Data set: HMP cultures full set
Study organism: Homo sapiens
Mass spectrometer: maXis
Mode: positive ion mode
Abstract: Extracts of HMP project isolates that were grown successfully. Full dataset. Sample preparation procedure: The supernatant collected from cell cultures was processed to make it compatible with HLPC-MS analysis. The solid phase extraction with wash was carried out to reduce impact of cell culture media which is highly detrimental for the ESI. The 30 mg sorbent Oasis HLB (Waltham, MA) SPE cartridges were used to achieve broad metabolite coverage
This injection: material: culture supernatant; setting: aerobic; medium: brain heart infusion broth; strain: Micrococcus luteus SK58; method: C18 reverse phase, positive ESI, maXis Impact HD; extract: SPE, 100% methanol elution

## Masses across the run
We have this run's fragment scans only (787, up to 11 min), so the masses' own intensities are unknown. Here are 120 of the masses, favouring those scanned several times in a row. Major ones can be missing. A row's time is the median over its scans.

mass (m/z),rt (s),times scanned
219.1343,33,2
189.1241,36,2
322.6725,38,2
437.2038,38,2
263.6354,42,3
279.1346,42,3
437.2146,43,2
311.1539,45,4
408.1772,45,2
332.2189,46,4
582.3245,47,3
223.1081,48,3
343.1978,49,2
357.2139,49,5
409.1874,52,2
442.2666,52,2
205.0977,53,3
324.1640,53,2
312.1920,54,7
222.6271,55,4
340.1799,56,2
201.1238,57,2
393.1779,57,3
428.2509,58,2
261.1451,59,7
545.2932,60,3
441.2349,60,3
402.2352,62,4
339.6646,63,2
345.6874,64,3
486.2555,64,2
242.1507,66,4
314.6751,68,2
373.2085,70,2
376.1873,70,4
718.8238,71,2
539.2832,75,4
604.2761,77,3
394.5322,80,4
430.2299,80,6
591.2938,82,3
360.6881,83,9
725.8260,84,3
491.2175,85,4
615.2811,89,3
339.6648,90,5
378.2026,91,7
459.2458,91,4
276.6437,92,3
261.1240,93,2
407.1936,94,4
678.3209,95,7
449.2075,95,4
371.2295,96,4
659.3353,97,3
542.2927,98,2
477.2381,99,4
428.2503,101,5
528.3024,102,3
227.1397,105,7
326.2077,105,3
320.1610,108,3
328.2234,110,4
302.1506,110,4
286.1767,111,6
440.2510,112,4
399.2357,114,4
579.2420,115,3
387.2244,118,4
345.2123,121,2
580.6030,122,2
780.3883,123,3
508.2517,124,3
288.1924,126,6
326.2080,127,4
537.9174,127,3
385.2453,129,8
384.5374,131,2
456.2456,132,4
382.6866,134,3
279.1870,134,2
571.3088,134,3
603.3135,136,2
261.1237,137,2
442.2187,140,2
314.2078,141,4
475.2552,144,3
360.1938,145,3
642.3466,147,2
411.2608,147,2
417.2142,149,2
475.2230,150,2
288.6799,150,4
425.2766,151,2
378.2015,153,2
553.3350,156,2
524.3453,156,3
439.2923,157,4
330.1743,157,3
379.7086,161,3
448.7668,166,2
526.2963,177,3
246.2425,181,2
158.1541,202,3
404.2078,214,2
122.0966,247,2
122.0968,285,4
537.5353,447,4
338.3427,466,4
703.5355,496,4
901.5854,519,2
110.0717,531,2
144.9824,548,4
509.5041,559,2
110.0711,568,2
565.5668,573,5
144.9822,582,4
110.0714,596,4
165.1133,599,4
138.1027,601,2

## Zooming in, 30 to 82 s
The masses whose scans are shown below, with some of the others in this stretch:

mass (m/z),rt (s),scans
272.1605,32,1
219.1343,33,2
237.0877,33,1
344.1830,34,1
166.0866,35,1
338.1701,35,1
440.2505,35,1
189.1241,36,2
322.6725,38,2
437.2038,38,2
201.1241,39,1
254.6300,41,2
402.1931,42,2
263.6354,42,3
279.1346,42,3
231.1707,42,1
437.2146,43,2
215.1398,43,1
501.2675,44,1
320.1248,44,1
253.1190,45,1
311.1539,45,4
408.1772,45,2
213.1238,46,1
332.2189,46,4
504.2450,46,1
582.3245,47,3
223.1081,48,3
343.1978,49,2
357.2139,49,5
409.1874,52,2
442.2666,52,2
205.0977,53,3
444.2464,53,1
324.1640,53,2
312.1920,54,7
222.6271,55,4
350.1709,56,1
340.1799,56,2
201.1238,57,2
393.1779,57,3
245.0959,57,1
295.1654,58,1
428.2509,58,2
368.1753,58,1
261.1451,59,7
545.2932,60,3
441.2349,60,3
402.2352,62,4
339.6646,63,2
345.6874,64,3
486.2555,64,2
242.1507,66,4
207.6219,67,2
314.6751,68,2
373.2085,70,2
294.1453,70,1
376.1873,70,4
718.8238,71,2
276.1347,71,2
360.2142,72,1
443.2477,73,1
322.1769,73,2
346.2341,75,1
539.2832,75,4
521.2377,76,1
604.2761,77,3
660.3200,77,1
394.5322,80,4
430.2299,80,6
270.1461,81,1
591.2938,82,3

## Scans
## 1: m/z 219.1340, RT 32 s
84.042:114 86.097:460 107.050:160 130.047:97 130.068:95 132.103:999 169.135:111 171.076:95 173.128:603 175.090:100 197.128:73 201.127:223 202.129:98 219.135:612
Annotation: Tentatively Serylleucine, CC(C)CC(NC(=O)C(N)CO)C(=O)O or a related isomer (C9H18N2O4, [M+H]+). Class: Carboxylic acids and derivatives.
Peaks:
m/z 86.097 C5H12N+
m/z 107.050 C7H7O+
m/z 132.103 C6H14NO2+ loss of C3H5NO2
m/z 171.076 C7H11N2O3+
m/z 173.128 C8H17N2O2+ loss of CH2O2
m/z 219.135 C9H19N2O4+ precursor

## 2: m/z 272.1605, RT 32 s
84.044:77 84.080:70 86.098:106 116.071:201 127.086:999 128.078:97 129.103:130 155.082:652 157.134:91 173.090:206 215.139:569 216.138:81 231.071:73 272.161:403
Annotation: Tentatively Gly-Pro-Val, CC(C)C(NC(=O)C1CCCN1C(=O)CN)C(=O)O or a related isomer (C12H21N3O4, [M+H]+).
Peaks:
m/z 84.044 C4H6NO+
m/z 84.080 C5H10N+
m/z 116.071 C5H10NO2+
m/z 127.086 C6H11N2O+
m/z 129.103 C6H13N2O+
m/z 155.082 C7H11N2O2+
m/z 157.134 C8H17N2O+
m/z 215.139 C10H19N2O3+ loss of C2H3NO
m/z 272.161 C12H22N3O4+ precursor

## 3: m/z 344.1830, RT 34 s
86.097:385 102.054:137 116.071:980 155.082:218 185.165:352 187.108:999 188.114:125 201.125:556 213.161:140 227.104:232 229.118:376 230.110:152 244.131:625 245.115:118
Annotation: Best ion formula, uncertain: C15H26N3O6+.
Peaks:
m/z 86.097 C5H12N+
m/z 116.071 C5H10NO2+
m/z 155.082 C7H11N2O2+
m/z 185.165 C10H21N2O+
m/z 187.108 C8H15N2O3+
m/z 201.125 C9H17N2O3+
m/z 213.161 C11H21N2O2+
m/z 227.104 C10H15N2O4+
m/z 229.118 C10H17N2O4+

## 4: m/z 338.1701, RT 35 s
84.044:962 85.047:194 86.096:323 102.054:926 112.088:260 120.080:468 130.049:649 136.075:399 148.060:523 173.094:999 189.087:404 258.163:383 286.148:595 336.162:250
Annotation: By mass alone: 102.054 C4H8NO2+, 86.096 C5H12N+, 84.044 C4H6NO+. Commonly read as 86.096 (leucine or isoleucine immonium), 84.044 (glutamate or glutamine fragment), though other structures fit.

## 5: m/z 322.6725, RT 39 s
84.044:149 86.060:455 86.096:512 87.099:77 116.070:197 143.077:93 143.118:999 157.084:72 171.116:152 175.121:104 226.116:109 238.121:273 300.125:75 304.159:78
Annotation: By mass alone: 116.070 C5H10NO2+, 86.096 C5H12N+, 86.060 C4H8NO+, 84.044 C4H6NO+. Commonly read as 86.096 (leucine or isoleucine immonium), though other structures fit.

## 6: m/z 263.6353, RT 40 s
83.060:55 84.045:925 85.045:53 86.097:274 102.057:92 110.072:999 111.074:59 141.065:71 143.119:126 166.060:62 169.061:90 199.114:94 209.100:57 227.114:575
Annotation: Unknown.

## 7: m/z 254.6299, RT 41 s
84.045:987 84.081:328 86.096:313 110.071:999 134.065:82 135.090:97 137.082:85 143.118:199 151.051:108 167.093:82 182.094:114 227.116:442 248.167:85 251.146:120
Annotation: Unassigned.

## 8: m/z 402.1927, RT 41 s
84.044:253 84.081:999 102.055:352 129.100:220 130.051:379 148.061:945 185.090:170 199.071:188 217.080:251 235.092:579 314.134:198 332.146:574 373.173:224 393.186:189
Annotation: By mass alone: 130.051 C5H8NO3+, 102.055 C4H8NO2+, 84.081 C5H10N+. Commonly read as 84.081 (lysine or pipecolate immonium), though other structures fit.

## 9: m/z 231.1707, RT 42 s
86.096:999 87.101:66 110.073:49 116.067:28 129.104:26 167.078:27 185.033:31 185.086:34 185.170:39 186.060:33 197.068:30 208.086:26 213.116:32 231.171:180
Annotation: Likely ValylIsoleucine, CCC(C)C(NC(=O)C(N)C(C)C)C(=O)O or a close isomer (C11H22N2O3, [M+H]+). Class: Carboxylic acids and derivatives. This scan alone may not settle the call.
Peaks:
m/z 86.096 C5H12N+
m/z 231.171 C11H23N2O3+ precursor

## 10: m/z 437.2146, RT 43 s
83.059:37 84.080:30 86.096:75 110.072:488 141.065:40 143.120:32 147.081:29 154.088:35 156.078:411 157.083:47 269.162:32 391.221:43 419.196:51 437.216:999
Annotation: Likely formula C19H30N6O7 ([M+H-H2O]+, ion C19H29N6O6+). Class: Polypeptides. This scan alone may not settle the call.
Peaks:
m/z 84.080 C5H10N+
m/z 86.096 C5H12N+
m/z 141.065 C6H9N2O2+
m/z 147.081 C10H11O+
m/z 269.162 C12H21N4O3+
m/z 437.216 C19H29N6O6+ precursor
Candidates for C19H30N6O7 [M+H-H2O]+, with the chance of each:
11% CCC(C)C(NC(=O)CNC(=O)C(N)CCC(=O)O)C(=O)NC(Cc1cnc[nH]1)C(=O)O (in silico)
89% none of these

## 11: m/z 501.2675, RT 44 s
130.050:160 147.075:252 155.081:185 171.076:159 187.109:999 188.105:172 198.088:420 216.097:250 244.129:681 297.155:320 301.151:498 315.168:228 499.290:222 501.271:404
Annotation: Likely formula C21H36N6O8 ([M+H]+, ion C21H37N6O8+).
Peaks:
m/z 130.050 C5H8NO3+
m/z 155.081 C7H11N2O2+
m/z 171.076 C7H11N2O3+
m/z 187.109 C8H15N2O3+
m/z 198.088 C8H12N3O3+
m/z 216.097 C8H14N3O4+
m/z 244.129 C10H18N3O4+
m/z 301.151 C12H21N4O5+
m/z 501.271 C21H37N6O8+ precursor

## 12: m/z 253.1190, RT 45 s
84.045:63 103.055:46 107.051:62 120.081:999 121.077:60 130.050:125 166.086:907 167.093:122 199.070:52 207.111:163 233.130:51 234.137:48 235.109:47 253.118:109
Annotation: Tentatively Ser-phe, NC(CO)C(=O)NC(Cc1ccccc1)C(=O)O or a related isomer (C12H16N2O4, [M+H]+). Class: Carboxylic acids and derivatives.
Peaks:
m/z 84.045 C4H6NO+
m/z 103.055 C8H7+
m/z 120.081 C8H10N+
m/z 121.077 C7H9N2+
m/z 130.050 C5H8NO3+
m/z 166.086 C9H12NO2+ loss of C3H5NO2
m/z 167.093 C9H13NO2+•
m/z 235.109 C12H15N2O3+ loss of H2O
m/z 253.118 C12H17N2O4+ precursor

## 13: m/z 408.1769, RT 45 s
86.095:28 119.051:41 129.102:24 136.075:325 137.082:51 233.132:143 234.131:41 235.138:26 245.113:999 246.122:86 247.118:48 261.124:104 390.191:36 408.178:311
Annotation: Likely Tyr-Pro-Glu, NC(Cc1ccc(O)cc1)C(=O)N1CCCC1C(=O)NC(CCC(=O)O)C(=O)O or a close isomer (C19H25N3O7, [M+H]+). Class: Polypeptides.
Peaks:
m/z 119.051 C8H7O+
m/z 136.075 C8H10NO+
m/z 233.132 C18H17+
m/z 245.113 C10H17N2O5+
m/z 261.124 C14H17N2O3+
m/z 408.178 C19H26N3O7+ precursor

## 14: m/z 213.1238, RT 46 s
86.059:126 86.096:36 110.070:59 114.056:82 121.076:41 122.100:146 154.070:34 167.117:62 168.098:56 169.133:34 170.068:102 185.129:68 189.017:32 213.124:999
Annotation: Best ion formula, uncertain: C10H17N2O3+.

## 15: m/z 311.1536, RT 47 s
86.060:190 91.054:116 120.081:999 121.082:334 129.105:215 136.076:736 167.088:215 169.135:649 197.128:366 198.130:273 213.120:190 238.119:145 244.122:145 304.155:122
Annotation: By mass alone: 169.135 C9H17N2O+, 120.081 C8H10N+, 91.054 C7H7+, 86.060 C4H8NO+. Commonly read as 120.081 (phenylalanine immonium), though other structures fit.

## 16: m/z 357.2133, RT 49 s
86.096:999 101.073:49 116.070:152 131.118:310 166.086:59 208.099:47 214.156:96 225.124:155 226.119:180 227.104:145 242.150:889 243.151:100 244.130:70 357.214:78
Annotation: Likely formula C16H28N4O5 ([M+H]+, ion C16H29N4O5+). This scan alone may not settle the call.
Peaks:
m/z 86.096 C5H12N+
m/z 116.070 C5H10NO2+
m/z 131.118 C6H15N2O+
m/z 166.086 C9H12NO2+
m/z 214.156 C10H20N3O2+
m/z 225.124 C11H17N2O3+
m/z 226.119 C10H16N3O3+
m/z 227.104 C10H15N2O4+
m/z 242.150 C11H20N3O3+
m/z 243.151 C15H19N2O+
m/z 244.130 C10H18N3O4+
m/z 357.214 C16H29N4O5+ precursor
Candidates for C16H28N4O5 [M+H]+, with the chance of each:
14% Leu-Gln-Pro, CC(C)CC(N)C(=O)NC(CCC(N)=O)C(=O)N1CCCC1C(=O)O
8% Ile-Gln-Pro, CCC(C)C(N)C(=O)NC(CCC(N)=O)C(=O)N1CCCC1C(=O)O
6% Gln-Leu-Pro, CC(C)CC(NC(=O)C(N)CCC(N)=O)C(=O)N1CCCC1C(=O)O
4% Gln-Ile-Pro, CCC(C)C(NC(=O)C(N)CCC(N)=O)C(=O)N1CCCC1C(=O)O
68% none of these

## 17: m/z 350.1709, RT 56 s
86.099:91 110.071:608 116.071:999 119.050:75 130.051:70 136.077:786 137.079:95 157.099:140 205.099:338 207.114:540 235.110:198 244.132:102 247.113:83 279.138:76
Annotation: Likely formula C17H23N3O5 ([M+H]+, ion C17H24N3O5+). Class: Carboxylic acids and derivatives.
Peaks:
m/z 110.071 C5H8N3+
m/z 116.071 C5H10NO2+
m/z 119.050 C8H7O+
m/z 130.051 C5H8NO3+
m/z 136.077 C8H10NO+
m/z 157.099 C7H13N2O2+
m/z 205.099 C11H13N2O2+
m/z 207.114 C11H15N2O2+
m/z 244.132 C15H18NO2+
Candidates for C17H23N3O5 [M+H]+, with the chance of each:
20% Tyr-Ala-Pro, CC(NC(=O)C(N)Cc1ccc(O)cc1)C(=O)N1CCCC1C(=O)O
18% Ala-Tyr-Pro, CC(N)C(=O)NC(Cc1ccc(O)cc1)C(=O)N1CCCC1C(=O)O
5% Ser-Phe-Pro, NC(CO)C(=O)NC(Cc1ccccc1)C(=O)N1CCCC1C(=O)O
3% CNCC(=O)NC(Cc1ccc(O)cc1)C(=O)N1CCCC1C(=O)O (in silico)
54% none of these

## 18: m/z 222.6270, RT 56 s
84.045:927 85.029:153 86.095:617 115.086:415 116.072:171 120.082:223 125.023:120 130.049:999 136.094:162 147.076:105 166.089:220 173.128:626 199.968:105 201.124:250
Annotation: No annotation.

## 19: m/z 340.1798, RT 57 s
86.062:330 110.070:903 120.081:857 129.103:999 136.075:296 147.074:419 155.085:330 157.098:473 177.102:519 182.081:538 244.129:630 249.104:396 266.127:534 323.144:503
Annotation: By mass alone: 129.103 C6H13N2O+, 120.081 C8H10N+. Commonly read as 120.081 (phenylalanine immonium), though other structures fit.

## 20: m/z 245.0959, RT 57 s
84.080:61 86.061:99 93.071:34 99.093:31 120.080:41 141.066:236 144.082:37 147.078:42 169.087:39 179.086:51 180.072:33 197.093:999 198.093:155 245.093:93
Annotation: Tentatively CSCCC1NC(=O)C2CC(O)CN2C1=O or a related isomer (C10H16N2O3S, [M+H]+). Class: Carboxylic acids and derivatives.
Peaks:
m/z 86.061 C4H8NO+
m/z 141.066 C6H9N2O2+
m/z 147.078 C5H11N2O3+ loss of C5H6S
m/z 179.086 C6H15N2O2S+ loss of C4H2O
m/z 197.093 C9H13N2O3+ loss of CH4S
m/z 245.093 C10H17N2O3S+ precursor

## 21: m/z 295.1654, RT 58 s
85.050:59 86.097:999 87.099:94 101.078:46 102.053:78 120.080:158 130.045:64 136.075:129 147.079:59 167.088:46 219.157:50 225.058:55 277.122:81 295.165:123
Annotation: Likely formula C15H22N2O4 ([M+H]+, ion C15H23N2O4+). Class: Carboxylic acids and derivatives.
Peaks:
m/z 86.097 C5H12N+
m/z 120.080 C8H10N+
m/z 136.075 C8H10NO+
m/z 295.165 C15H23N2O4+ precursor
Candidates for C15H22N2O4 [M+H]+, with the chance of each:
19% H-Leu-Tyr-OH, CC(C)CC(N)C(=O)NC(Cc1ccc(O)cc1)C(=O)O
8% Ile-Tyr, CCC(C)C(N)C(=O)NC(Cc1ccc(O)cc1)C(=O)O
73% none of these

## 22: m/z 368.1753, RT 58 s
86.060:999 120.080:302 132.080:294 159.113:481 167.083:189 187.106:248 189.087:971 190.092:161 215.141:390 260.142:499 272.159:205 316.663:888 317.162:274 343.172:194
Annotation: By mass alone: 86.060 C4H8NO+.

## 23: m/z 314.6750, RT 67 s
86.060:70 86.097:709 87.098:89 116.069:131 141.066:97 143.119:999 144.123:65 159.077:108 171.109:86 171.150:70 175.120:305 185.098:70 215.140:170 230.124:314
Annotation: By mass alone: 86.097 C5H12N+, 86.060 C4H8NO+. Commonly read as 86.097 (leucine or isoleucine immonium), though other structures fit.

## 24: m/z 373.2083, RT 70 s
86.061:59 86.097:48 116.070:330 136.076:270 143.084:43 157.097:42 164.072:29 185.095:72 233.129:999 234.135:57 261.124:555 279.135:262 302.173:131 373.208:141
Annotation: Likely formula C16H28N4O6 ([M+H]+, ion C16H29N4O6+). Class: Carboxylic acids and derivatives. This scan alone may not settle the call.
Peaks:
m/z 86.061 C4H8NO+
m/z 86.097 C5H12N+
m/z 116.070 C5H10NO2+
m/z 136.076 C8H10NO+
m/z 157.097 C7H13N2O2+
m/z 233.129 C13H17N2O2+
m/z 261.124 C14H17N2O3+
m/z 279.135 C14H19N2O4+
m/z 302.173 C13H24N3O5+ loss of C3H5NO
m/z 373.208 C16H29N4O6+ precursor
Candidates for C16H28N4O6 [M+H]+, with the chance of each:
10% CC(C)CC(NC(=O)CNC(=O)C1CC(O)CN1C(=O)C(C)N)C(=O)O (in silico)
90% none of these

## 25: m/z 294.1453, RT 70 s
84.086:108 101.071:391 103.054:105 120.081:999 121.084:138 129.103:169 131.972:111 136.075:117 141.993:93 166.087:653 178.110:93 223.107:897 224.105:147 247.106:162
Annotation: Tentatively Ala-Gly-Phe, CC(N)C(=O)NCC(=O)NC(Cc1ccccc1)C(=O)O or a related isomer (C14H19N3O4, [M+H]+).
Peaks:
m/z 101.071 C4H9N2O+
m/z 103.054 C8H7+
m/z 120.081 C8H10N+
m/z 129.103 C6H13N2O+
m/z 136.075 C8H10NO+
m/z 166.087 C9H12NO2+
m/z 223.107 C11H15N2O3+ loss of C3H5NO
m/z 224.105 C12H16O4+•

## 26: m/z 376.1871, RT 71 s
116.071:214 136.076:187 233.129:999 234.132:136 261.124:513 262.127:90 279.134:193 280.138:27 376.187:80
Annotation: Likely Pro-Tyr-Pro, O=C(NC(Cc1ccc(O)cc1)C(=O)N1CCCC1C(=O)O)C1CCCN1 or a close isomer (C19H25N3O5, [M+H]+).
Peaks:
m/z 116.071 C5H10NO2+
m/z 136.076 C8H10NO+
m/z 233.129 C13H17N2O2+
m/z 261.124 C14H17N2O3+
m/z 279.134 C14H19N2O4+ loss of C5H7NO
m/z 376.187 C19H26N3O5+ precursor

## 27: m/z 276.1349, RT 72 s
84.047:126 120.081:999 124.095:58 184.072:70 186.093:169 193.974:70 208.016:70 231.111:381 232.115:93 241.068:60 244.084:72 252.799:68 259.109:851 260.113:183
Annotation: Likely formula C14H17N3O3 ([M+H]+, ion C14H18N3O3+). This scan alone may not settle the call.
Peaks:
m/z 120.081 C8H10N+
m/z 186.093 C12H12NO+ loss of C2H6N2O2
m/z 259.109 C14H15N2O3+ loss of NH3

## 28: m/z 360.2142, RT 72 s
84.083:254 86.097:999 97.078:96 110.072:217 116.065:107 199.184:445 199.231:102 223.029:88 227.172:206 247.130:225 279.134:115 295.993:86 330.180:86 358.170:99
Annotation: Best ion formula, uncertain: C16H30N3O6+.
Peaks:
m/z 86.097 C5H12N+
m/z 110.072 C5H8N3+
m/z 247.130 C10H19N2O5+
m/z 279.134 C14H19N2O4+
Candidates for C16H29N3O6 [M+H]+, with the chance of each:
21% Ile-Ile-Asp, CCC(C)C(N)C(=O)NC(C(=O)NC(CC(=O)O)C(=O)O)C(C)CC
12% Leu-Leu-Asp, CC(C)CC(N)C(=O)NC(CC(C)C)C(=O)NC(CC(=O)O)C(=O)O
9% Ile-Leu-Asp, CCC(C)C(N)C(=O)NC(CC(C)C)C(=O)NC(CC(=O)O)C(=O)O
5% Leu-Ile-Asp, CCC(C)C(NC(=O)C(N)CC(C)C)C(=O)NC(CC(=O)O)C(=O)O
3% Ile-Asp-Leu, CCC(C)C(N)C(=O)NC(CC(=O)O)C(=O)NC(CC(C)C)C(=O)O
50% none of these

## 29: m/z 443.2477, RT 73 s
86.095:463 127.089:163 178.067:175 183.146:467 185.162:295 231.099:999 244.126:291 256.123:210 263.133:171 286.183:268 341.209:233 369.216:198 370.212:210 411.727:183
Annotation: Likely formula C20H34N4O7 ([M+H]+, ion C20H35N4O7+). This scan alone may not settle the call.
Peaks:
m/z 231.099 C9H15N2O5+
m/z 263.133 C9H19N4O5+
m/z 341.209 C17H29N2O5+
m/z 369.216 C17H29N4O5+ loss of C3H6O2
m/z 370.212 C18H30N2O6+•

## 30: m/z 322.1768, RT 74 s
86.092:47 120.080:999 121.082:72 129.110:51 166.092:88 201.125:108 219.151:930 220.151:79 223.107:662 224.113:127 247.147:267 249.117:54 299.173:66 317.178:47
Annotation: Likely Val-Phe-Gly, CC(C)C(N)C(=O)NC(Cc1ccccc1)C(=O)NCC(=O)O or a close isomer (C16H23N3O4, [M+H]+). This scan alone may not settle the call.
Peaks:
m/z 120.080 C8H10N+
m/z 201.125 C9H17N2O3+
m/z 219.151 C13H19N2O+
m/z 223.107 C11H15N2O3+ loss of C5H9NO

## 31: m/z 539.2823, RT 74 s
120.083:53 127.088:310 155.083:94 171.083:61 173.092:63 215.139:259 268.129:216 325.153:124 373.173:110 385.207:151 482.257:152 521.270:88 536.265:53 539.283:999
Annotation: Likely formula C24H38N6O8 ([M+H]+, ion C24H39N6O8+). Class: Polypeptides. This scan alone may not settle the call.
Peaks:
m/z 127.088 C6H11N2O+
m/z 173.092 C7H13N2O3+
m/z 215.139 C10H19N2O3+
m/z 268.129 C12H18N3O4+
m/z 373.173 C15H25N4O7+
m/z 521.270 C24H37N6O7+ loss of H2O
m/z 539.283 C24H39N6O8+ precursor
Candidates for C24H38N6O8 [M+H]+, with the chance of each:
18% CC(C)C(NC(=O)C1CCCN1C(=O)CNC(=O)C1CC(O)CN1C(=O)C1CCCN1C(=O)CN)C(=O)O (in silico)
82% none of these

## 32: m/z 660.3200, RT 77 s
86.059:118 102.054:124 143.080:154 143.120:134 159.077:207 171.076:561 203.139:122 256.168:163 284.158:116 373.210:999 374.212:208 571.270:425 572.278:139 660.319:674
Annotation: Best ion formula, uncertain: C27H46N7O12+.
Peaks:
m/z 86.059 C4H8NO+
m/z 102.054 C4H8NO2+
m/z 159.077 C6H11N2O3+
m/z 171.076 C7H11N2O3+
m/z 203.139 C9H19N2O3+
m/z 284.158 C8H22N5O6+
m/z 571.270 C24H39N6O10+ loss of C3H7NO2
m/z 660.319 C27H46N7O12+ precursor

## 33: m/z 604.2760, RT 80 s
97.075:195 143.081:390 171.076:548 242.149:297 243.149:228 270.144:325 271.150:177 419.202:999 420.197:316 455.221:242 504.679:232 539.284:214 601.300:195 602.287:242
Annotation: Likely formula C24H41N7O9S ([M+H]+, ion C24H42N7O9S+). Class: Carboxylic acids and derivatives. This scan alone may not settle the call.
Peaks:
m/z 143.081 C6H11N2O2+
m/z 243.149 C15H19N2O+
m/z 270.144 C12H20N3O4+
m/z 539.284 C24H39N6O8+ loss of H3NOS
Candidates for C24H41N7O9S [M+H]+, with the chance of each:
15% CSCCC(NC(=O)C(NC(=O)CNC(=O)C1CC(O)CN1C(=O)C(CCC(N)=O)NC(=O)CN)C(C)C)C(=O)O (in silico)
85% none of these

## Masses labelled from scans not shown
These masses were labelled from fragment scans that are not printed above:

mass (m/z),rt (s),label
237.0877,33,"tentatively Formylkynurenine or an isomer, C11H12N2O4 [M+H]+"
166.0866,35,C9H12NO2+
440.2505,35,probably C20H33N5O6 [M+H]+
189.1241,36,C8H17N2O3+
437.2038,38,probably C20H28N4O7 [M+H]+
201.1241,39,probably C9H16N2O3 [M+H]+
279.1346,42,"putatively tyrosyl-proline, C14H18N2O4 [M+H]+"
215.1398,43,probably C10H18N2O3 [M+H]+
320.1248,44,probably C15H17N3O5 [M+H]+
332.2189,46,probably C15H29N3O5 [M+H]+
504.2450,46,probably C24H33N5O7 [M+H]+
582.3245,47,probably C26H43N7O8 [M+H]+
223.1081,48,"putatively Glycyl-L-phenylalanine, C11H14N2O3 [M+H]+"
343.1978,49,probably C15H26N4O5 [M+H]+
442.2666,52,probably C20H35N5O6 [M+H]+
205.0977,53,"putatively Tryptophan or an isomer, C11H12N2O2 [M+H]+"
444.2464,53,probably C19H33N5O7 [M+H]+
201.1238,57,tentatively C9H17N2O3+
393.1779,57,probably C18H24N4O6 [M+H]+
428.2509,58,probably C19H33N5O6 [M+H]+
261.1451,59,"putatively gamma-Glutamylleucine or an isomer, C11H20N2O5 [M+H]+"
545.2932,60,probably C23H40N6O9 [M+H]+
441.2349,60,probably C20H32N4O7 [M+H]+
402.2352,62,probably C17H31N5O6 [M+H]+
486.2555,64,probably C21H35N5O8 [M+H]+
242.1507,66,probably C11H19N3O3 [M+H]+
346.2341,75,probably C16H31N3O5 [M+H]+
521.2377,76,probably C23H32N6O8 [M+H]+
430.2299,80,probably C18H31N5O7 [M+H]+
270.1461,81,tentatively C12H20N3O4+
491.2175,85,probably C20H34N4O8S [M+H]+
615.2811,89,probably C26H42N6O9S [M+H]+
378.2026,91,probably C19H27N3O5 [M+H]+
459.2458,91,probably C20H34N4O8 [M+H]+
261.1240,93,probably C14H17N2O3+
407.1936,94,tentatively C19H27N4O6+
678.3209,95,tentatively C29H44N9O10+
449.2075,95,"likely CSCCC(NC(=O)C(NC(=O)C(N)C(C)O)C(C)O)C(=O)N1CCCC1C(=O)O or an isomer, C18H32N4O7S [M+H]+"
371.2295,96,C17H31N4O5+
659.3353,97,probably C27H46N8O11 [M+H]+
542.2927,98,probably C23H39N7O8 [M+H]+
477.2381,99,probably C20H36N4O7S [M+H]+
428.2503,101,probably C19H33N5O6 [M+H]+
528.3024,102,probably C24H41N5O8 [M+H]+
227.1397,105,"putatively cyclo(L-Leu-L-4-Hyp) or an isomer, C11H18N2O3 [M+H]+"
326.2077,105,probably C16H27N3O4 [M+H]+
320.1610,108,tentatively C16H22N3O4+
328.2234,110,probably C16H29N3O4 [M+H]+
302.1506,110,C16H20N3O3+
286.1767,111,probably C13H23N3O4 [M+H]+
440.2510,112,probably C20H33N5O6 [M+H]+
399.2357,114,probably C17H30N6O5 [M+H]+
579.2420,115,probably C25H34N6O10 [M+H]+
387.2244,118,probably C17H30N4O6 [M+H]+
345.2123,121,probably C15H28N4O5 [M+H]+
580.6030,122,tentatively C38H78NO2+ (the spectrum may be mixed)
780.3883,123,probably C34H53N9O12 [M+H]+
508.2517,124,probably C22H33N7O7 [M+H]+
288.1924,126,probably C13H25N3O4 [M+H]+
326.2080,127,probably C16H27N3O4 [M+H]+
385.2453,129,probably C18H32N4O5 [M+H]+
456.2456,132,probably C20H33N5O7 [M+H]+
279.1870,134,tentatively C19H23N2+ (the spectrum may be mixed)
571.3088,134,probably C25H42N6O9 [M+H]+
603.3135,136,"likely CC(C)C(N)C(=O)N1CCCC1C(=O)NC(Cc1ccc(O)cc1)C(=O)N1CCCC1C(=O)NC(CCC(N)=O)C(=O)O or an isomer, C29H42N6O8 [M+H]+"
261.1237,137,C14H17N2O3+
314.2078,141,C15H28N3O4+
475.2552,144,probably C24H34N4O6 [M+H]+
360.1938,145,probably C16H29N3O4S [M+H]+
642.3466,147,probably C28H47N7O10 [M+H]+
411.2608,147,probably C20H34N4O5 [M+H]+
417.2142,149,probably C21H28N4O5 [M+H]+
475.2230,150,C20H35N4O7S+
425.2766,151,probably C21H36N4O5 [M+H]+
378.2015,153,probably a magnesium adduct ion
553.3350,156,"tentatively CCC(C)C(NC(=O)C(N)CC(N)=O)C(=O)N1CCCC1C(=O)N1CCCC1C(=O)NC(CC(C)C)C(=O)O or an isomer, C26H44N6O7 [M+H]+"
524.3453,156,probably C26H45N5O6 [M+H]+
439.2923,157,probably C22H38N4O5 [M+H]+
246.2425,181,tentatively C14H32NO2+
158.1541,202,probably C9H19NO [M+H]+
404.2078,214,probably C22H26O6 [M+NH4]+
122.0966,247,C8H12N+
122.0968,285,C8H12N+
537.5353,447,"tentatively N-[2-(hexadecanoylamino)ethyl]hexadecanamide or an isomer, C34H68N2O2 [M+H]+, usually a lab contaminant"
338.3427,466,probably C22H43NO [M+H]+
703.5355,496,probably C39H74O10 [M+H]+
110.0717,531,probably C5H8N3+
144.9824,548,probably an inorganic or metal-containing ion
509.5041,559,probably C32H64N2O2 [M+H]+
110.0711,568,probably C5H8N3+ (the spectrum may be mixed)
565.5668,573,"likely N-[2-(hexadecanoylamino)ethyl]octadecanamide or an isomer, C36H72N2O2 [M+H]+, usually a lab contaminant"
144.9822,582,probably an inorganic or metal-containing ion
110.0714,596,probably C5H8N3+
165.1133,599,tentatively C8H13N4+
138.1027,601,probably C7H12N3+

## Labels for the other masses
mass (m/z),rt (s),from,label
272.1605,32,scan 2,"tentatively Gly-Pro-Val or an isomer, C12H21N3O4 [M+H]+"
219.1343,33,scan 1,"tentatively Serylleucine or an isomer, C9H18N2O4 [M+H]+"
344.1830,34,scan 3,tentatively C15H26N3O6+
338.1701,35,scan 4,unassigned
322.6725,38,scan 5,unassigned
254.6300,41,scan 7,unassigned
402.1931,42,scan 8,unassigned
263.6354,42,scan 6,unassigned
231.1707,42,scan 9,"likely ValylIsoleucine or an isomer, C11H22N2O3 [M+H]+"
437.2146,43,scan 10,probably C19H30N6O7 [M+H-H2O]+
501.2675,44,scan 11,probably C21H36N6O8 [M+H]+
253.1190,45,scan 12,"tentatively Ser-phe or an isomer, C12H16N2O4 [M+H]+"
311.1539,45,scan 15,unassigned
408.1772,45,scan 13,"likely Tyr-Pro-Glu or an isomer, C19H25N3O7 [M+H]+"
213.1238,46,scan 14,tentatively C10H17N2O3+
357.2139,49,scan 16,probably C16H28N4O5 [M+H]+
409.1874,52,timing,probably [2M+H]+ of the molecule that gives 205.0977 (putatively Tryptophan or an isomer)
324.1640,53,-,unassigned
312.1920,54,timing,probably [M+NH4]+ of the molecule that gives 295.1654 (C15H22N2O4)
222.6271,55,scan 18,unassigned
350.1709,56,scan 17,probably C17H23N3O5 [M+H]+
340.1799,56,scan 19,unassigned
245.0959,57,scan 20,"tentatively CSCCC1NC(=O)C2CC(O)CN2C1=O or an isomer, C10H16N2O3S [M+H]+"
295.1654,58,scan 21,probably C15H22N2O4 [M+H]+
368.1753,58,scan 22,unassigned
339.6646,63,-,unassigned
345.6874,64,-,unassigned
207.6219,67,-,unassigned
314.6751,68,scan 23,unassigned
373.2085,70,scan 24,probably C16H28N4O6 [M+H]+
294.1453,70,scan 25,"tentatively Ala-Gly-Phe or an isomer, C14H19N3O4 [M+H]+"
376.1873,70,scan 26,"likely Pro-Tyr-Pro or an isomer, C19H25N3O5 [M+H]+"
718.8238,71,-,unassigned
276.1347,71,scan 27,probably C14H17N3O3 [M+H]+
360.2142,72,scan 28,tentatively C16H30N3O6+
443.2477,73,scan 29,probably C20H34N4O7 [M+H]+
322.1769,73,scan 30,"likely Val-Phe-Gly or an isomer, C16H23N3O4 [M+H]+"
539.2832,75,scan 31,probably C24H38N6O8 [M+H]+
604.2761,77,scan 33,probably C24H41N7O9S [M+H]+
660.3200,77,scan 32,tentatively C27H46N7O12+
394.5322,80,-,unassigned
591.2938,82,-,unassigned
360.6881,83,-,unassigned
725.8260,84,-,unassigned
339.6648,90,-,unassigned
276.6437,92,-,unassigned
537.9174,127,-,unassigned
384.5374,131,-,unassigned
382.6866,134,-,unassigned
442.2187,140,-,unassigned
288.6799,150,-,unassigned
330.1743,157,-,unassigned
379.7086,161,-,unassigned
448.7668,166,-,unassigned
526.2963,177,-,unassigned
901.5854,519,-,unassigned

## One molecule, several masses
- At 53 s, 2 masses probably come from one molecule, putatively Tryptophan or an isomer (C11H12N2O2): 205.0977 [M+H]+ and 409.1874 [2M+H]+.
- At 58 s, 2 masses probably come from one molecule, C15H22N2O4: 295.1654 [M+H]+ and 312.1920 [M+NH4]+.